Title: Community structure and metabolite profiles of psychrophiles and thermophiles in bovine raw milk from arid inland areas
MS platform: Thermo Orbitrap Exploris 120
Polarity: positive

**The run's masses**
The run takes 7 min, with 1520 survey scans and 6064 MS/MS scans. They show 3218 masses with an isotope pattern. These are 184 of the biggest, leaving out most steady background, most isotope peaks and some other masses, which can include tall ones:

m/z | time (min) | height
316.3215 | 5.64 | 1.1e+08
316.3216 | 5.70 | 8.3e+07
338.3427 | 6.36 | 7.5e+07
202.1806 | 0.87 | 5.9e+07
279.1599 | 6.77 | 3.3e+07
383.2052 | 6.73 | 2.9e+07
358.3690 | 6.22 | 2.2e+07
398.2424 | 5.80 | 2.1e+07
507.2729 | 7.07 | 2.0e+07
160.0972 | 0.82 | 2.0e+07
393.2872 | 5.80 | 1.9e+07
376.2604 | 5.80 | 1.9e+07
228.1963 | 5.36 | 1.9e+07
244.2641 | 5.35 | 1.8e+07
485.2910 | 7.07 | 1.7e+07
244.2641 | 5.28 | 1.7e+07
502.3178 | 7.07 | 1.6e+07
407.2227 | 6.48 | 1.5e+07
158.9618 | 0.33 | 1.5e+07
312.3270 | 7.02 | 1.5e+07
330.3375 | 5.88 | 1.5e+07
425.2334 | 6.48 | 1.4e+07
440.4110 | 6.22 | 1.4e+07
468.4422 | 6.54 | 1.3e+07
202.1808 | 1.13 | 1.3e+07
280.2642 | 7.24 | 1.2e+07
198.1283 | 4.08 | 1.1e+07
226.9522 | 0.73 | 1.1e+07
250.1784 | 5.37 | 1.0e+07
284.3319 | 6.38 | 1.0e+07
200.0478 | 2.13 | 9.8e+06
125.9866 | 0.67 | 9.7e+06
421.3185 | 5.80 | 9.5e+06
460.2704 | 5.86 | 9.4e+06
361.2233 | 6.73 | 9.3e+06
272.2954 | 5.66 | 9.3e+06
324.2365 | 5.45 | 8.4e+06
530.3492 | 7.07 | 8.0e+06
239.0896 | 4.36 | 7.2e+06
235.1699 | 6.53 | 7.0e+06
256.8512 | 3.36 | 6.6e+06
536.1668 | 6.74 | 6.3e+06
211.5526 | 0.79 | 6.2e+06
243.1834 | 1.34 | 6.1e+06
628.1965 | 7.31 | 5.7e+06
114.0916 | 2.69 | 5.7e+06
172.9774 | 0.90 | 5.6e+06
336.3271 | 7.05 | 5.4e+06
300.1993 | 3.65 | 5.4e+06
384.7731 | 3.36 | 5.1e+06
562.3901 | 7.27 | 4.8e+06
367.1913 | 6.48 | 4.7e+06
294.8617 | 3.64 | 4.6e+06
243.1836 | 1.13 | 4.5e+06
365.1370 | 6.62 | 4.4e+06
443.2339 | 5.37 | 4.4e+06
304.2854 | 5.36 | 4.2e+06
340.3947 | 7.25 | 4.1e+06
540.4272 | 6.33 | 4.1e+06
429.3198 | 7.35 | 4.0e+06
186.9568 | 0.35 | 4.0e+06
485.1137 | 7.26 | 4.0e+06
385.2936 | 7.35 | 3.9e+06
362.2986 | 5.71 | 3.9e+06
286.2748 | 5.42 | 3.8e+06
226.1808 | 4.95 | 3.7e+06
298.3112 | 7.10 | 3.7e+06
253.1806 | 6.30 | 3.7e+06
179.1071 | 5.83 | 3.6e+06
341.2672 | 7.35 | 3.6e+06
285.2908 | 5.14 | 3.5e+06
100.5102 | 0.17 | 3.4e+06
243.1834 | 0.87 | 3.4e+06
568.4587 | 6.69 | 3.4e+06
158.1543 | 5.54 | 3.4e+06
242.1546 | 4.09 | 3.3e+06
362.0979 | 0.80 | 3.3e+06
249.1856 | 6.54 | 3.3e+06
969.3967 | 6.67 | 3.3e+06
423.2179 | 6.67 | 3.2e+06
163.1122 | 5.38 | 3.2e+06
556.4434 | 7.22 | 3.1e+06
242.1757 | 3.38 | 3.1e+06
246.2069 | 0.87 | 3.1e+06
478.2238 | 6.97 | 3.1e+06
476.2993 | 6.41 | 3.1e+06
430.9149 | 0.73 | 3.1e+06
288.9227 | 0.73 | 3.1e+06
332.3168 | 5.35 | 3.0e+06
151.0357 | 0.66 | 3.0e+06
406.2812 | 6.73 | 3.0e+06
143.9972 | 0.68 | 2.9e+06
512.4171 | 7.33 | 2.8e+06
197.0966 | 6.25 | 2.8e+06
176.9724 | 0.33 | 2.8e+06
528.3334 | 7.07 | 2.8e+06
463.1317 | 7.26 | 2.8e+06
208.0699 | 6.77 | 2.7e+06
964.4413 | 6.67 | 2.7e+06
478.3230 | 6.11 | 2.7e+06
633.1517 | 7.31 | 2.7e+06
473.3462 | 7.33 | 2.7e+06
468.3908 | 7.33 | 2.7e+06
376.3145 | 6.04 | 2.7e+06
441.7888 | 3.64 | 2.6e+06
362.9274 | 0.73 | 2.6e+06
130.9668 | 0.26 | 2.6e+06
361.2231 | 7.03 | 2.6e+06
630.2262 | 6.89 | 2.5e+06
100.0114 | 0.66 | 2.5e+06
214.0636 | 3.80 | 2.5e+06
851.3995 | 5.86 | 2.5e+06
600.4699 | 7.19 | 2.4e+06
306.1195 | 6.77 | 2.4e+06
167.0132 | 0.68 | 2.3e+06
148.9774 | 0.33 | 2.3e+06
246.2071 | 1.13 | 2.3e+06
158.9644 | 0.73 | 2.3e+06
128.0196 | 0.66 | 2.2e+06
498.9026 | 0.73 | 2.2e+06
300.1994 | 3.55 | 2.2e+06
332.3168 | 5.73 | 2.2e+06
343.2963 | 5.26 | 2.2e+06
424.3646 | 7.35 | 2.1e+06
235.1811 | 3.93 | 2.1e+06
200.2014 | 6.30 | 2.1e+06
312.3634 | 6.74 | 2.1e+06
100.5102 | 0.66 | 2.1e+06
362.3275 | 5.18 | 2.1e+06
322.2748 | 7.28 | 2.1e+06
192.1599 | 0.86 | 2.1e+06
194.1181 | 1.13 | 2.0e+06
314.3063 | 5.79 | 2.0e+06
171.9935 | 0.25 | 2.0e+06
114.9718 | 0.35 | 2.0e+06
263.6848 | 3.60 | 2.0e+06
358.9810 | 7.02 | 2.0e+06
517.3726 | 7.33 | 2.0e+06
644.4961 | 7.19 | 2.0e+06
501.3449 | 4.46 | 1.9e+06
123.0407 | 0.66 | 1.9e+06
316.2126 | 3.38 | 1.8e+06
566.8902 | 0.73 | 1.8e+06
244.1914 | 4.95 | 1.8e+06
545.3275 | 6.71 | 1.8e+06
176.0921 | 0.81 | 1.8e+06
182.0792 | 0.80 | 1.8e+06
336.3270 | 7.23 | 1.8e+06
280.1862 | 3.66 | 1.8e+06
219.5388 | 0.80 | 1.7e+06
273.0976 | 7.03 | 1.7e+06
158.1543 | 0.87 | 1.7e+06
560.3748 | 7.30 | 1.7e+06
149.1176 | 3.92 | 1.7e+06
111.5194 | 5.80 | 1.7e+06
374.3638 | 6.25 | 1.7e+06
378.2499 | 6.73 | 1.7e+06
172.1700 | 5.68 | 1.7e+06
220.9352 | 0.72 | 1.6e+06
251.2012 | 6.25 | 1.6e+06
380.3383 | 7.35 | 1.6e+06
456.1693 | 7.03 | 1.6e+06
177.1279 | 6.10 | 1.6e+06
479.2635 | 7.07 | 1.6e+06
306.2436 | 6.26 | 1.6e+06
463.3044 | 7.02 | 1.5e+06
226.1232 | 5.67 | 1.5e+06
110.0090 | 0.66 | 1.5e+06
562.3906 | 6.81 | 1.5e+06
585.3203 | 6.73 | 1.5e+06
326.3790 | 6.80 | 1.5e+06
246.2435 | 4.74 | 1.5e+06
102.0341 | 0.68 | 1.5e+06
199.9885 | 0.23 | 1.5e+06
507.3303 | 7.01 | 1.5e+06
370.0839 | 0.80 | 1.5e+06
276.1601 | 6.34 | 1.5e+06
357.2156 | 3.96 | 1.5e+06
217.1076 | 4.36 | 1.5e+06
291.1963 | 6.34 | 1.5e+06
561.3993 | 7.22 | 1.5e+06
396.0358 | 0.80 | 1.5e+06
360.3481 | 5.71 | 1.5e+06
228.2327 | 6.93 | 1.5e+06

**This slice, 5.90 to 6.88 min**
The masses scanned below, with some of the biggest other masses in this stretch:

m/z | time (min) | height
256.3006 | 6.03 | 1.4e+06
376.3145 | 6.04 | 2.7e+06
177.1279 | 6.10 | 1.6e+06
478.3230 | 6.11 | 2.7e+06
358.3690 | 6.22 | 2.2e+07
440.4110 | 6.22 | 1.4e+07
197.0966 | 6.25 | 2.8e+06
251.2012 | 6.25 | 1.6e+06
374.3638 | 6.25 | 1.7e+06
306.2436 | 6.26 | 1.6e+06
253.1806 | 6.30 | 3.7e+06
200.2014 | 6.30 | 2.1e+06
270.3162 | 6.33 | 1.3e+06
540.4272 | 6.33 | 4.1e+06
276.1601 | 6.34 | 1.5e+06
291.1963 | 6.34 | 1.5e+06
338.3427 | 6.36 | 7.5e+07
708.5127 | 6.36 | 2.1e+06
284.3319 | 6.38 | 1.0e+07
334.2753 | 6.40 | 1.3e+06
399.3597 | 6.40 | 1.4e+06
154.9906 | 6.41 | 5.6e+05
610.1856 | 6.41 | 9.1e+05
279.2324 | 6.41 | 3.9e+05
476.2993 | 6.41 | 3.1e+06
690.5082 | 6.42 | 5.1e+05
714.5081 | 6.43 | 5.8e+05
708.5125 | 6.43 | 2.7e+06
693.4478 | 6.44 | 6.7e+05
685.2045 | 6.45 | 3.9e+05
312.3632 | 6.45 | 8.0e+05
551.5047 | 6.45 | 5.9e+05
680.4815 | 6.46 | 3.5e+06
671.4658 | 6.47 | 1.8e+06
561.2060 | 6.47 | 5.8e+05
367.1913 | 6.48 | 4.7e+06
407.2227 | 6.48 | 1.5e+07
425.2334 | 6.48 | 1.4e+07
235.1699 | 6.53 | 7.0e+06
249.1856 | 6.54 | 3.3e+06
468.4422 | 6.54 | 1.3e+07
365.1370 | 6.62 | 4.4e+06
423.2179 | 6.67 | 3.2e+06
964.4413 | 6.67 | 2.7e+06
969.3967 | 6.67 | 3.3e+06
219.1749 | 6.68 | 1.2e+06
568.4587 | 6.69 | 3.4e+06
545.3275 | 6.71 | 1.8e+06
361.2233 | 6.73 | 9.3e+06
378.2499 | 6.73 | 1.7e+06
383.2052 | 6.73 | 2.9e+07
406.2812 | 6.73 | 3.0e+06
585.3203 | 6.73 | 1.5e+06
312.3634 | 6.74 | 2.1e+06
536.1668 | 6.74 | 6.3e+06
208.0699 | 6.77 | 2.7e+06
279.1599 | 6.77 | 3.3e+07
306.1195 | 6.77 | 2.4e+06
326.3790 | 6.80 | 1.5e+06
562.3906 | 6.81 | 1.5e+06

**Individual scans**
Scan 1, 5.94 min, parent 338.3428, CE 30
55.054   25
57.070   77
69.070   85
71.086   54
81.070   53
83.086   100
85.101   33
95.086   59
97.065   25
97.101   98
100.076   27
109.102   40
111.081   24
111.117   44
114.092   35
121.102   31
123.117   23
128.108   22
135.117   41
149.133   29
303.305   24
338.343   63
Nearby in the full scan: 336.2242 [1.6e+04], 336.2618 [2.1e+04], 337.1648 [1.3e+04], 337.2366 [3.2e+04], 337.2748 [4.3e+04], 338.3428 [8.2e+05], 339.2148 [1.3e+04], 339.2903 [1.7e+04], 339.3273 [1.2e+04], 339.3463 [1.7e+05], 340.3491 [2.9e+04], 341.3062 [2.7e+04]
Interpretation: Composition C22H44NO+; not identified further.
Peak formulas, by exact mass:
m/z 338.343 precursor
m/z 303.305 C22H39+ (loss of H2O + NH3)
m/z 149.133 C11H17+
m/z 135.117 C10H15+
m/z 128.108 C7H14NO+
m/z 123.117 C9H15+
m/z 121.102 C9H13+
m/z 114.092 C6H12NO+
m/z 111.117 C8H15+
m/z 111.081 C7H11O+
m/z 109.102 C8H13+
m/z 100.076 C5H10NO+
m/z 97.101 C7H13+
m/z 97.065 C6H9O+
m/z 95.086 C7H11+
m/z 85.101 C6H13+
m/z 83.086 C6H11+
m/z 81.070 C6H9+
m/z 71.086 C5H11+
m/z 69.070 C5H9+
m/z 57.070 C4H9+
m/z 55.054 C4H7+

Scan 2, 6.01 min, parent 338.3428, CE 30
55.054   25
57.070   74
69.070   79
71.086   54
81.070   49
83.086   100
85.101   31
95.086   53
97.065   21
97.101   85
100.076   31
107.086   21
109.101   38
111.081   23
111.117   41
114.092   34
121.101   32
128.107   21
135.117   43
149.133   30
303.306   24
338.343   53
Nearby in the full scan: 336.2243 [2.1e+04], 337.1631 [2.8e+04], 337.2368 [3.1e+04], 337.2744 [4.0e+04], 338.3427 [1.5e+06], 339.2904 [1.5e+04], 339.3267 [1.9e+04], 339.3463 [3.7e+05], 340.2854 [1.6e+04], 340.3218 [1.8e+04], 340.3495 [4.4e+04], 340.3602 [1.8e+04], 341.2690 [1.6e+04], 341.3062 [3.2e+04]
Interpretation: Composition C22H44NO+; not identified further. Likely class: Fatty Acyls.
Peak formulas, by exact mass:
m/z 338.343 precursor
m/z 303.306 C22H39+ (loss of H2O + NH3)
m/z 149.133 C11H17+
m/z 135.117 C10H15+
m/z 128.107 C7H14NO+
m/z 121.101 C9H13+
m/z 114.092 C6H12NO+
m/z 111.117 C8H15+
m/z 111.081 C7H11O+
m/z 109.101 C8H13+
m/z 107.086 C8H11+
m/z 100.076 C5H10NO+
m/z 97.101 C7H13+
m/z 97.065 C6H9O+
m/z 95.086 C7H11+
m/z 85.101 C6H13+
m/z 83.086 C6H11+
m/z 81.070 C6H9+
m/z 71.086 C5H11+
m/z 69.070 C5H9+
m/z 57.070 C4H9+
m/z 55.054 C4H7+

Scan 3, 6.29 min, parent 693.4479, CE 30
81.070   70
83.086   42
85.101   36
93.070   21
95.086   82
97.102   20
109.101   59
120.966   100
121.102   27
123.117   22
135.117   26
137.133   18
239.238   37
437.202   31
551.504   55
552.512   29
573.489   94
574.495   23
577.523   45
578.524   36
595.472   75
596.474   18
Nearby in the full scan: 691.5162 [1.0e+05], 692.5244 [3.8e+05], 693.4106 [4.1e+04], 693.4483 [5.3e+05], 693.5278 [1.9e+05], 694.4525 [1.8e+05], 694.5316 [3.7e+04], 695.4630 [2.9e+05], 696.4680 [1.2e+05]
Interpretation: Composition C37H67NaO8P+; not identified further.
Peak formulas, by exact mass:
m/z 595.472 C37H64NaO4+ (loss of H3PO4)
m/z 551.504 C35H67O4+
m/z 239.238 C16H31O+
m/z 137.133 C10H17+
m/z 135.117 C10H15+
m/z 123.117 C9H15+
m/z 121.102 C9H13+
m/z 109.101 C8H13+
m/z 97.102 C7H13+
m/z 95.086 C7H11+
m/z 93.070 C7H9+
m/z 85.101 C6H13+
m/z 83.086 C6H11+
m/z 81.070 C6H9+

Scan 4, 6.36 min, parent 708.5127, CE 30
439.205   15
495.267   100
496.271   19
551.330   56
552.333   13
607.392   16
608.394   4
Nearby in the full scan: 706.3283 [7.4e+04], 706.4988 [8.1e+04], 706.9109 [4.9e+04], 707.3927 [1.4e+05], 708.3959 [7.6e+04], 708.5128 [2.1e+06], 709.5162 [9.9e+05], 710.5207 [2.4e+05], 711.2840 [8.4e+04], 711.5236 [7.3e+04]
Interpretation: Ranked ion formulas (unconfirmed): C44H71NO4P+ 0.17.

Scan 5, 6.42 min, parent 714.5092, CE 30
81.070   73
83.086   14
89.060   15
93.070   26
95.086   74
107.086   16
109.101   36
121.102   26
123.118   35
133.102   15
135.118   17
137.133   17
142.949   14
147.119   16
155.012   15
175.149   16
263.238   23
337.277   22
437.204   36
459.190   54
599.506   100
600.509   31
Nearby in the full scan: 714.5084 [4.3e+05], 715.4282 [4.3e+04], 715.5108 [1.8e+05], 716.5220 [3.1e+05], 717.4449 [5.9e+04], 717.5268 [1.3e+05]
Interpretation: Tentative composition C39H73NO8P+.
Peak formulas, by exact mass:
m/z 337.277 C24H35N+•
m/z 263.238 C18H31O+
m/z 175.149 C13H19+
m/z 155.012 C3H8O5P+
m/z 137.133 C10H17+
m/z 135.118 C10H15+
m/z 133.102 C10H13+
m/z 123.118 C9H15+
m/z 121.102 C9H13+
m/z 109.101 C8H13+
m/z 107.086 C8H11+
m/z 95.086 C7H11+
m/z 93.070 C7H9+
m/z 83.086 C6H11+
m/z 81.070 C6H9+

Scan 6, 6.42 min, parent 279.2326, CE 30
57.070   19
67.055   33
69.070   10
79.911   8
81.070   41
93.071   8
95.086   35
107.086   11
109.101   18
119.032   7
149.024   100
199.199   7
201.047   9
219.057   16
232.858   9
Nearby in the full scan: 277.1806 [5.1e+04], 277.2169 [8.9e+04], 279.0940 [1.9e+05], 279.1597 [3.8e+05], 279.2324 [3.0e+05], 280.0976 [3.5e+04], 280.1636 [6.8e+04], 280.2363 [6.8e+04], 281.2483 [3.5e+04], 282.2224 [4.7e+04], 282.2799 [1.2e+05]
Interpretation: Composition C18H31O2+; not identified further. May be an in-source fragment. The spectrum may be mixed.
Peak formulas, by exact mass:
m/z 109.101 C8H13+
m/z 107.086 C8H11+
m/z 95.086 C7H11+
m/z 93.071 C7H9+
m/z 81.070 C6H9+
m/z 69.070 C5H9+
m/z 67.055 C5H7+
m/z 57.070 C4H9+

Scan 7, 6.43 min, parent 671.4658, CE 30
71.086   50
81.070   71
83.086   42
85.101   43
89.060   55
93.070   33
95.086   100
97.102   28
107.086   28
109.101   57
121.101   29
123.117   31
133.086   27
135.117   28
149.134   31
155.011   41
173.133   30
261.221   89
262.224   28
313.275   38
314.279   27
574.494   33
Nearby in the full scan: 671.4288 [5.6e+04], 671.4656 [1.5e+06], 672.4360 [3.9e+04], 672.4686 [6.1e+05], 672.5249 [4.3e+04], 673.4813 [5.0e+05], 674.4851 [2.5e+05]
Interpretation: Probably PA 34:3, C37H67O8P, as [M+H]+.
Peak formulas, by exact mass:
m/z 313.275 C19H37O3+
m/z 261.221 C18H29O+
m/z 173.133 C13H17+
m/z 155.011 C3H8O5P+
m/z 149.134 C11H17+
m/z 135.117 C10H15+
m/z 123.117 C9H15+
m/z 121.101 C9H13+
m/z 109.101 C8H13+
m/z 107.086 C8H11+
m/z 97.102 C7H13+
m/z 95.086 C7H11+
m/z 93.070 C7H9+
m/z 85.101 C6H13+
m/z 83.086 C6H11+
m/z 81.070 C6H9+
m/z 71.086 C5H11+

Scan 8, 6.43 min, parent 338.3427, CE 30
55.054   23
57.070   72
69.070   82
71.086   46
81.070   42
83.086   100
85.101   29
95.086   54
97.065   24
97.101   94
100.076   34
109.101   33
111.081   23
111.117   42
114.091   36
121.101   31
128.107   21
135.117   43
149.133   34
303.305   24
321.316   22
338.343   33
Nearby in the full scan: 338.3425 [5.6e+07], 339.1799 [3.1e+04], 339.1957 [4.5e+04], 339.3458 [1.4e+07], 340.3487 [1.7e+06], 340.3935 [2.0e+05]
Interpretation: Likely formula C22H43NO ([M+H]+, ion C22H44NO+).
Peak formulas, by exact mass:
m/z 338.343 precursor
m/z 321.316 C22H41O+ (loss of NH3)
m/z 303.305 C22H39+ (loss of H2O + NH3)
m/z 149.133 C11H17+
m/z 135.117 C10H15+
m/z 128.107 C7H14NO+
m/z 121.101 C9H13+
m/z 114.091 C6H12NO+
m/z 111.117 C8H15+
m/z 111.081 C7H11O+
m/z 109.101 C8H13+
m/z 100.076 C5H10NO+
m/z 97.101 C7H13+
m/z 97.065 C6H9O+
m/z 95.086 C7H11+
m/z 85.101 C6H13+
m/z 83.086 C6H11+
m/z 81.070 C6H9+
m/z 71.086 C5H11+
m/z 69.070 C5H9+
m/z 57.070 C4H9+
m/z 55.054 C4H7+

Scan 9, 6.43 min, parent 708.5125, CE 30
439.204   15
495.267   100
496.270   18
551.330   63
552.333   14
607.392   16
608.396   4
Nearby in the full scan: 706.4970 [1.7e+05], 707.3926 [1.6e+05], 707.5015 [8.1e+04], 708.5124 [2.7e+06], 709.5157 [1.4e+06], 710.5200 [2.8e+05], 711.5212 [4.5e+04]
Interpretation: Ranked ion formulas (unconfirmed): C44H71NO4P+ 0.12.

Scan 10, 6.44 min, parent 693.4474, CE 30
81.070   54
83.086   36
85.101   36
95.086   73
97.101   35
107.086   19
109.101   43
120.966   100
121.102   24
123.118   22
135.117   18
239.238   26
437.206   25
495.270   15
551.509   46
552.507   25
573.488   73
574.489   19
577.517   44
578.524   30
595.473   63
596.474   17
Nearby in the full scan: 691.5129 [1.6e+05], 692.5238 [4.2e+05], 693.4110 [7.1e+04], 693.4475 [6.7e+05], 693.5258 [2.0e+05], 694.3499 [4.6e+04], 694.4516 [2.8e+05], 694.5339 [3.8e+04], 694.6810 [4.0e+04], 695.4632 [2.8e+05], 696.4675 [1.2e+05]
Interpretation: Composition C37H67NaO8P+; not identified further. Likely class: Glycerophospholipids.
Peak formulas, by exact mass:
m/z 595.473 C37H64NaO4+ (loss of H3PO4)
m/z 573.488 C35H66NaO4+
m/z 437.206 C21H35NaO6P+
m/z 239.238 C16H31O+
m/z 135.117 C10H15+
m/z 123.118 C9H15+
m/z 121.102 C9H13+
m/z 109.101 C8H13+
m/z 107.086 C8H11+
m/z 97.101 C7H13+
m/z 95.086 C7H11+
m/z 85.101 C6H13+
m/z 83.086 C6H11+
m/z 81.070 C6H9+

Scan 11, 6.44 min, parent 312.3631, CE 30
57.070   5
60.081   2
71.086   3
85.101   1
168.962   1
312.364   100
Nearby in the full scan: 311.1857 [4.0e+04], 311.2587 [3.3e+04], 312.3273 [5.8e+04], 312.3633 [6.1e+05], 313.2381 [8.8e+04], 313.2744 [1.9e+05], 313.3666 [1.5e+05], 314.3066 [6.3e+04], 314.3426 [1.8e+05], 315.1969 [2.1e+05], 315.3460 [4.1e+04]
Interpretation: Composition C21H46N+; not identified further. A better scan would help confirm this.
Peak formulas, by exact mass:
m/z 312.364 precursor
m/z 85.101 C6H13+
m/z 71.086 C5H11+
m/z 60.081 C3H10N+
m/z 57.070 C4H9+

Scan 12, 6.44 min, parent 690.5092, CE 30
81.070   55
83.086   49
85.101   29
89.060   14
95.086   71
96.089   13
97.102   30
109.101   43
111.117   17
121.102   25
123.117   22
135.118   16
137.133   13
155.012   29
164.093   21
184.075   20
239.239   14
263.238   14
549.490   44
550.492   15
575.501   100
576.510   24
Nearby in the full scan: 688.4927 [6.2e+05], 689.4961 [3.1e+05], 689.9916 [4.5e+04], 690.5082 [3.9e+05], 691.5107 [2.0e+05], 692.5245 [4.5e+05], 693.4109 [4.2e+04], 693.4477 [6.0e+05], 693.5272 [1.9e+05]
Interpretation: Composition C37H73NO8P+; not identified further. Likely class: Glycerophospholipids.
Peak formulas, by exact mass:
m/z 549.490 C35H65O4+
m/z 263.238 C18H31O+
m/z 184.075 C5H15NO4P+
m/z 164.093 C6H14NO4+
m/z 155.012 C3H8O5P+
m/z 137.133 C10H17+
m/z 135.118 C10H15+
m/z 123.117 C9H15+
m/z 121.102 C9H13+
m/z 111.117 C8H15+
m/z 109.101 C8H13+
m/z 97.102 C7H13+
m/z 95.086 C7H11+
m/z 85.101 C6H13+
m/z 83.086 C6H11+
m/z 81.070 C6H9+

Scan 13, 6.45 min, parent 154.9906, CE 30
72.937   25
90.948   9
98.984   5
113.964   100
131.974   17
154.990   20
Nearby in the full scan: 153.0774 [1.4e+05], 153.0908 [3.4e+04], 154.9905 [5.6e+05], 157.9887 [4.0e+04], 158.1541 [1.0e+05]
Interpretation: Likely inorganic or metal-containing ion.

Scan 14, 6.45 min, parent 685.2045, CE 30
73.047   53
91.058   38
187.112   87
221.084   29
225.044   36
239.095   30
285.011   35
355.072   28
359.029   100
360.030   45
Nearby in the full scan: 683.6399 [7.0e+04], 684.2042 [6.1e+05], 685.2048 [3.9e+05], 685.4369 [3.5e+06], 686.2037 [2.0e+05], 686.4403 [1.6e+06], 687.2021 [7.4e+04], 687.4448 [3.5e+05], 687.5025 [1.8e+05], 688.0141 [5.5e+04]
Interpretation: Likely siloxane background ion. The spectrum may be mixed.

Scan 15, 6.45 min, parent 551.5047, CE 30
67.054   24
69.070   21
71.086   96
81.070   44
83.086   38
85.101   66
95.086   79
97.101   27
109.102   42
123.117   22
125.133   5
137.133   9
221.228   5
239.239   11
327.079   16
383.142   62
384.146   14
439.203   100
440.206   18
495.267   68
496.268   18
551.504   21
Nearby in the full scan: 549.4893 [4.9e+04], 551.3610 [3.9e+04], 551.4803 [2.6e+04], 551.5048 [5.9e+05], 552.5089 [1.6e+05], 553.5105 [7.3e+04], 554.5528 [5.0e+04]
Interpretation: Composition C35H67O4+; not identified further. Likely class: Glycerolipids.
Peak formulas, by exact mass:
m/z 551.504 precursor
m/z 239.239 C16H31O+
m/z 221.228 C16H29+
m/z 137.133 C10H17+
m/z 125.133 C9H17+
m/z 123.117 C9H15+
m/z 109.102 C8H13+
m/z 97.101 C7H13+
m/z 95.086 C7H11+
m/z 85.101 C6H13+
m/z 83.086 C6H11+
m/z 81.070 C6H9+
m/z 71.086 C5H11+
m/z 69.070 C5H9+
m/z 67.054 C5H7+

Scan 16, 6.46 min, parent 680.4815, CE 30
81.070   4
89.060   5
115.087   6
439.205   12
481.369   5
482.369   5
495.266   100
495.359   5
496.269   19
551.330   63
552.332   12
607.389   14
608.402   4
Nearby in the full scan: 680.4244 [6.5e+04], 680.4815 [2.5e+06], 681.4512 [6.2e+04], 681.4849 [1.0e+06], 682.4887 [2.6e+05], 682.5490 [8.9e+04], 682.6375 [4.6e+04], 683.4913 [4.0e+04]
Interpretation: Tentatively Tris(2,4-di-tert-butylphenyl)phosphate, CC(C)(C)c1ccc(OP(=O)(Oc2ccc(C(C)(C)C)cc2C(C)(C)C)Oc2ccc(C(C)(C)C)cc2C(C)(C)C)c(C(C)(C)C)c1 or a related isomer (C42H63O4P, [M+NH4]+).
Peak formulas, by exact mass:
m/z 551.330 C34H48O4P+
m/z 495.266 C30H40O4P+
m/z 439.205 C26H32O4P+
m/z 81.070 C6H9+
Structure candidates for C42H63O4P [M+NH4]+, most likely first:
0.42 Tris(2,4-di-tert-butylphenyl)phosphate, CC(C)(C)c1ccc(OP(=O)(Oc2ccc(C(C)(C)C)cc2C(C)(C)C)Oc2ccc(C(C)(C)C)cc2C(C)(C)C)c(C(C)(C)C)c1
0.05 tris(3,5-ditert-butylphenyl) phosphate, CC(C)(C)c1cc(OP(=O)(Oc2cc(C(C)(C)C)cc(C(C)(C)C)c2)Oc2cc(C(C)(C)C)cc(C(C)(C)C)c2)cc(C(C)(C)C)c1
0.53 none of these

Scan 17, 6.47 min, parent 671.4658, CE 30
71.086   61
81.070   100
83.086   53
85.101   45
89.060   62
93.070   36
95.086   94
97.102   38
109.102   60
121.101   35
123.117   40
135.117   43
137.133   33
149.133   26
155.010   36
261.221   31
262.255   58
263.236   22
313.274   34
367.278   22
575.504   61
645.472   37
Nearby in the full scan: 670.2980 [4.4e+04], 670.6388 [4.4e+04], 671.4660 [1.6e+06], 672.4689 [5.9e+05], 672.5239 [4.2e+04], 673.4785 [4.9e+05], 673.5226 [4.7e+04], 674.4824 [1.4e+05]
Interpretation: Probably PA 34:3, C37H67O8P, as [M+H]+. A better scan would help confirm this.
Peak formulas, by exact mass:
m/z 575.504 C37H67O4+ (loss of HO4P)
m/z 313.274 C19H37O3+
m/z 261.221 C18H29O+
m/z 155.010 C3H8O5P+
m/z 149.133 C11H17+
m/z 137.133 C10H17+
m/z 135.117 C10H15+
m/z 123.117 C9H15+
m/z 121.101 C9H13+
m/z 109.102 C8H13+
m/z 97.102 C7H13+
m/z 95.086 C7H11+
m/z 93.070 C7H9+
m/z 85.101 C6H13+
m/z 83.086 C6H11+
m/z 81.070 C6H9+
m/z 71.086 C5H11+

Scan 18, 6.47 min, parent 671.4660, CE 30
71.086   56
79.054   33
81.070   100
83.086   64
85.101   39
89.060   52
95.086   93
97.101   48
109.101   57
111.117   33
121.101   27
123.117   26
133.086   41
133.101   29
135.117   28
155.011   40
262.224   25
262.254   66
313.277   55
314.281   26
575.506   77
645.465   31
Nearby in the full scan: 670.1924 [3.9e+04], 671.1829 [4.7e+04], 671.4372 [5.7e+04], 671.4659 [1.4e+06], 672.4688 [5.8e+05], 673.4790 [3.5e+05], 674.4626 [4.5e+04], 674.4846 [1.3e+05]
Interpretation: Probably PA 34:3, C37H67O8P, as [M+H]+. A better scan would help confirm this.
Peak formulas, by exact mass:
m/z 575.506 C37H67O4+ (loss of HO4P)
m/z 155.011 C3H8O5P+
m/z 135.117 C10H15+
m/z 133.101 C10H13+
m/z 123.117 C9H15+
m/z 121.101 C9H13+
m/z 111.117 C8H15+
m/z 109.101 C8H13+
m/z 97.101 C7H13+
m/z 95.086 C7H11+
m/z 85.101 C6H13+
m/z 83.086 C6H11+
m/z 81.070 C6H9+
m/z 79.054 C6H7+
m/z 71.086 C5H11+

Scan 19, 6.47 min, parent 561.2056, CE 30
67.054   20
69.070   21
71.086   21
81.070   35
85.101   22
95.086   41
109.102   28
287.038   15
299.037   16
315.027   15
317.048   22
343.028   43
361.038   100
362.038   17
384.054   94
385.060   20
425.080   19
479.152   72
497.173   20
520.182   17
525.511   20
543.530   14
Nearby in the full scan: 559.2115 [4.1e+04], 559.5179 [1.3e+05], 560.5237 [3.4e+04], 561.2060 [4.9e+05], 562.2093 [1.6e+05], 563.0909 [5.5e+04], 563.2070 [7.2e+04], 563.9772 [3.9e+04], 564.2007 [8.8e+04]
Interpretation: Fragments with one fitting formula: 109.102 C8H13+, 95.086 C7H11+, 85.101 C6H13+, 81.070 C6H9+, 71.086 C5H11+, 69.070 C5H9+, 67.054 C5H7+.

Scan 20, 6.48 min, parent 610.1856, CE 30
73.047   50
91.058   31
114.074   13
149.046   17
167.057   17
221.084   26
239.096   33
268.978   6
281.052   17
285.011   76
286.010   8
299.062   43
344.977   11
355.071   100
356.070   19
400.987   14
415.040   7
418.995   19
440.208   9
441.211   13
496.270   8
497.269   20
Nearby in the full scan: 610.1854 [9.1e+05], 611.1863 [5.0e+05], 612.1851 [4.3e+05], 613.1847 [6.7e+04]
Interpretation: Fragments with one fitting formula: 167.057 C6H7N4O2+, 149.046 C6H5N4O+.

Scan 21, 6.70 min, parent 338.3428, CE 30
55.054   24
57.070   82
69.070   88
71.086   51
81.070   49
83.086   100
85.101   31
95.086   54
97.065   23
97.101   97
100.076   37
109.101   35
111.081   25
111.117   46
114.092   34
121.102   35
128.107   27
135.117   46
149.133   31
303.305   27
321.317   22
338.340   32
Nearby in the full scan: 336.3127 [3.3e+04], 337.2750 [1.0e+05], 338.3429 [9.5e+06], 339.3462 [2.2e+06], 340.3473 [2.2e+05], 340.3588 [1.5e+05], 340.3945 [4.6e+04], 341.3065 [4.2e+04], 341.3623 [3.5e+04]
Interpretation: Likely formula C22H43NO ([M+H]+, ion C22H44NO+).
Peak formulas, by exact mass:
m/z 338.340 precursor
m/z 321.317 C22H41O+ (loss of NH3)
m/z 303.305 C22H39+ (loss of H2O + NH3)
m/z 149.133 C11H17+
m/z 135.117 C10H15+
m/z 128.107 C7H14NO+
m/z 121.102 C9H13+
m/z 114.092 C6H12NO+
m/z 111.117 C8H15+
m/z 111.081 C7H11O+
m/z 109.101 C8H13+
m/z 100.076 C5H10NO+
m/z 97.101 C7H13+
m/z 97.065 C6H9O+
m/z 95.086 C7H11+
m/z 85.101 C6H13+
m/z 83.086 C6H11+
m/z 81.070 C6H9+
m/z 71.086 C5H11+
m/z 69.070 C5H9+
m/z 57.070 C4H9+
m/z 55.054 C4H7+

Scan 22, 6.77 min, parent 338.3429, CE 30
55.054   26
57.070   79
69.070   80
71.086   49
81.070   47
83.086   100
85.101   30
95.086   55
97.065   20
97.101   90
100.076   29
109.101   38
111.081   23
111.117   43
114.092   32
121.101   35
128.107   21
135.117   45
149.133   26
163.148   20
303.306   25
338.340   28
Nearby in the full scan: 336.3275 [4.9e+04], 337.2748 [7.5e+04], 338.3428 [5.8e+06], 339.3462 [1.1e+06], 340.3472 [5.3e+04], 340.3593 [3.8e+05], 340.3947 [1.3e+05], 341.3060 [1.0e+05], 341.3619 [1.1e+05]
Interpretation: Likely formula C22H43NO ([M+H]+, ion C22H44NO+).
Peak formulas, by exact mass:
m/z 338.340 precursor
m/z 303.306 C22H39+ (loss of H2O + NH3)
m/z 163.148 C12H19+
m/z 149.133 C11H17+
m/z 135.117 C10H15+
m/z 128.107 C7H14NO+
m/z 121.101 C9H13+
m/z 114.092 C6H12NO+
m/z 111.117 C8H15+
m/z 111.081 C7H11O+
m/z 109.101 C8H13+
m/z 100.076 C5H10NO+
m/z 97.101 C7H13+
m/z 97.065 C6H9O+
m/z 95.086 C7H11+
m/z 85.101 C6H13+
m/z 83.086 C6H11+
m/z 81.070 C6H9+
m/z 71.086 C5H11+
m/z 69.070 C5H9+
m/z 57.070 C4H9+
m/z 55.054 C4H7+

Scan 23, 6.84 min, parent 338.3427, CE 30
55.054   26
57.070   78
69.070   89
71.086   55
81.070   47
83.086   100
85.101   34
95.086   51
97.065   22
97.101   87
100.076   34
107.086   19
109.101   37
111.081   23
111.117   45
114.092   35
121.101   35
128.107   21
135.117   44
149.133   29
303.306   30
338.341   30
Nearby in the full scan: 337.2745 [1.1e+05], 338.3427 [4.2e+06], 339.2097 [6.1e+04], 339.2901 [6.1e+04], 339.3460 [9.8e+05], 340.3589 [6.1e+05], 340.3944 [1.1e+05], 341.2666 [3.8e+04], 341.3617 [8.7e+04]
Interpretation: Likely formula C22H43NO ([M+H]+, ion C22H44NO+).
Peak formulas, by exact mass:
m/z 338.341 precursor
m/z 303.306 C22H39+ (loss of H2O + NH3)
m/z 149.133 C11H17+
m/z 135.117 C10H15+
m/z 128.107 C7H14NO+
m/z 121.101 C9H13+
m/z 114.092 C6H12NO+
m/z 111.117 C8H15+
m/z 111.081 C7H11O+
m/z 109.101 C8H13+
m/z 107.086 C8H11+
m/z 100.076 C5H10NO+
m/z 97.101 C7H13+
m/z 97.065 C6H9O+
m/z 95.086 C7H11+
m/z 85.101 C6H13+
m/z 83.086 C6H11+
m/z 81.070 C6H9+
m/z 71.086 C5H11+
m/z 69.070 C5H9+
m/z 57.070 C4H9+
m/z 55.054 C4H7+

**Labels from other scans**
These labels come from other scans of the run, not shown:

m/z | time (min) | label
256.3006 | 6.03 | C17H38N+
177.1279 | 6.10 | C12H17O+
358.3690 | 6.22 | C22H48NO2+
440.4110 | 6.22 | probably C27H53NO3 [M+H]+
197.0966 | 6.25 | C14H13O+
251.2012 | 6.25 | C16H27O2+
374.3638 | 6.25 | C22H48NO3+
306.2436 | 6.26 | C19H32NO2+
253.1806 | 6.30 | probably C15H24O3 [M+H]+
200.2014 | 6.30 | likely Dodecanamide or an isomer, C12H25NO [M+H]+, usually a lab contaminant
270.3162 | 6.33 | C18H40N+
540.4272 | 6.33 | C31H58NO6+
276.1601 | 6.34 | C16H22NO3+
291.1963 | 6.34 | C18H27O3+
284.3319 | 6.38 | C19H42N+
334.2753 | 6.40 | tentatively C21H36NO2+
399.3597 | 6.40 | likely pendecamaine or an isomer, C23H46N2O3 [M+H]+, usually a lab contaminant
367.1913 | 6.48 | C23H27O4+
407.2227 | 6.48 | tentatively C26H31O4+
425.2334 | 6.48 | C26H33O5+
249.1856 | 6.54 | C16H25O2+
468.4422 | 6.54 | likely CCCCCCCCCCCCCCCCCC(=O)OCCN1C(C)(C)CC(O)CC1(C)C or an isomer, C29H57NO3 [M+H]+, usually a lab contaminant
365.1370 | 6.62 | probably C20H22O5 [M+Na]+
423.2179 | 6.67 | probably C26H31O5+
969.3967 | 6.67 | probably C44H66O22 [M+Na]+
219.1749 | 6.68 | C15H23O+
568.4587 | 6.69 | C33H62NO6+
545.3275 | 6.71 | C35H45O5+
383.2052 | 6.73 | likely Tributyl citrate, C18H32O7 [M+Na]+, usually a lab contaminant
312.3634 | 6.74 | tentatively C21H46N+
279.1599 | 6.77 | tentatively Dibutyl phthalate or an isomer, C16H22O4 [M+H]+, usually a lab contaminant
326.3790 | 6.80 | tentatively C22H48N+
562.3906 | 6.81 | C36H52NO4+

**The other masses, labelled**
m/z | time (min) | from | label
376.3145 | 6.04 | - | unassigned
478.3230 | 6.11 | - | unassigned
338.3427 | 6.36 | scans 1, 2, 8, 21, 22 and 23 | probably C22H43NO [M+H]+
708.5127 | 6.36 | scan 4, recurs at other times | unassigned (perhaps background, or a peak's tail)
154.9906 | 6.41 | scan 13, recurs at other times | probably an inorganic or metal-containing ion (perhaps background, or a peak's tail)
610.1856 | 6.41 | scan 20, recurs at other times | unassigned (perhaps background, or a peak's tail)
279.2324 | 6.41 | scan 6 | C18H31O2+ (the spectrum may be mixed)
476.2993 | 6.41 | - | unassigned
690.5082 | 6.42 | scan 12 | C37H73NO8P+
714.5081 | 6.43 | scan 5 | tentatively C39H73NO8P+
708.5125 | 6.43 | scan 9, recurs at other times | unassigned (perhaps background, or a peak's tail)
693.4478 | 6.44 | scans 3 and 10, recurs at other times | C37H67NaO8P+ (perhaps background, or a peak's tail)
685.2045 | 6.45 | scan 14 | probably a siloxane background ion
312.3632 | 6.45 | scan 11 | probably C21H46N+
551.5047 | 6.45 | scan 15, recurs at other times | C35H67O4+ (perhaps background, or a peak's tail)
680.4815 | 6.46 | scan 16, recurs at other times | tentatively Tris(2,4-di-tert-butylphenyl)phosphate or an isomer, C42H63O4P [M+NH4]+, usually a lab contaminant (perhaps background, or a peak's tail)
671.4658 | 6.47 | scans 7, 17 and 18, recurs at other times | likely PA 34:3, C37H67O8P [M+H]+ (perhaps background, or a peak's tail)
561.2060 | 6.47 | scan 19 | unassigned
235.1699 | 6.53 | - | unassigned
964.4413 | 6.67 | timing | probably [M+NH4]+ of the molecule that gives 969.3967 (C44H66O22)
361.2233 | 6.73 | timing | probably [M+H]+ of the molecule that gives 383.2052 (likely Tributyl citrate), usually a lab contaminant
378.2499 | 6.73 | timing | probably [M+NH4]+ of the molecule that gives 383.2052 (likely Tributyl citrate), usually a lab contaminant
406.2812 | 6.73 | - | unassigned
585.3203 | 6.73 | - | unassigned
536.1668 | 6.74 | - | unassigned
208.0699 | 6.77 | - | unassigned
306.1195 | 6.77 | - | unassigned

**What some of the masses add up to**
- At 6.67 min, 2 masses probably come from one molecule, C44H66O22: 969.3967 [M+Na]+ and 964.4413 [M+NH4]+.
- At 6.73 min, 3 masses probably come from one molecule, likely Tributyl citrate (C18H32O7), usually a lab contaminant: 383.2052 [M+Na]+, 361.2233 [M+H]+ and 378.2499 [M+NH4]+.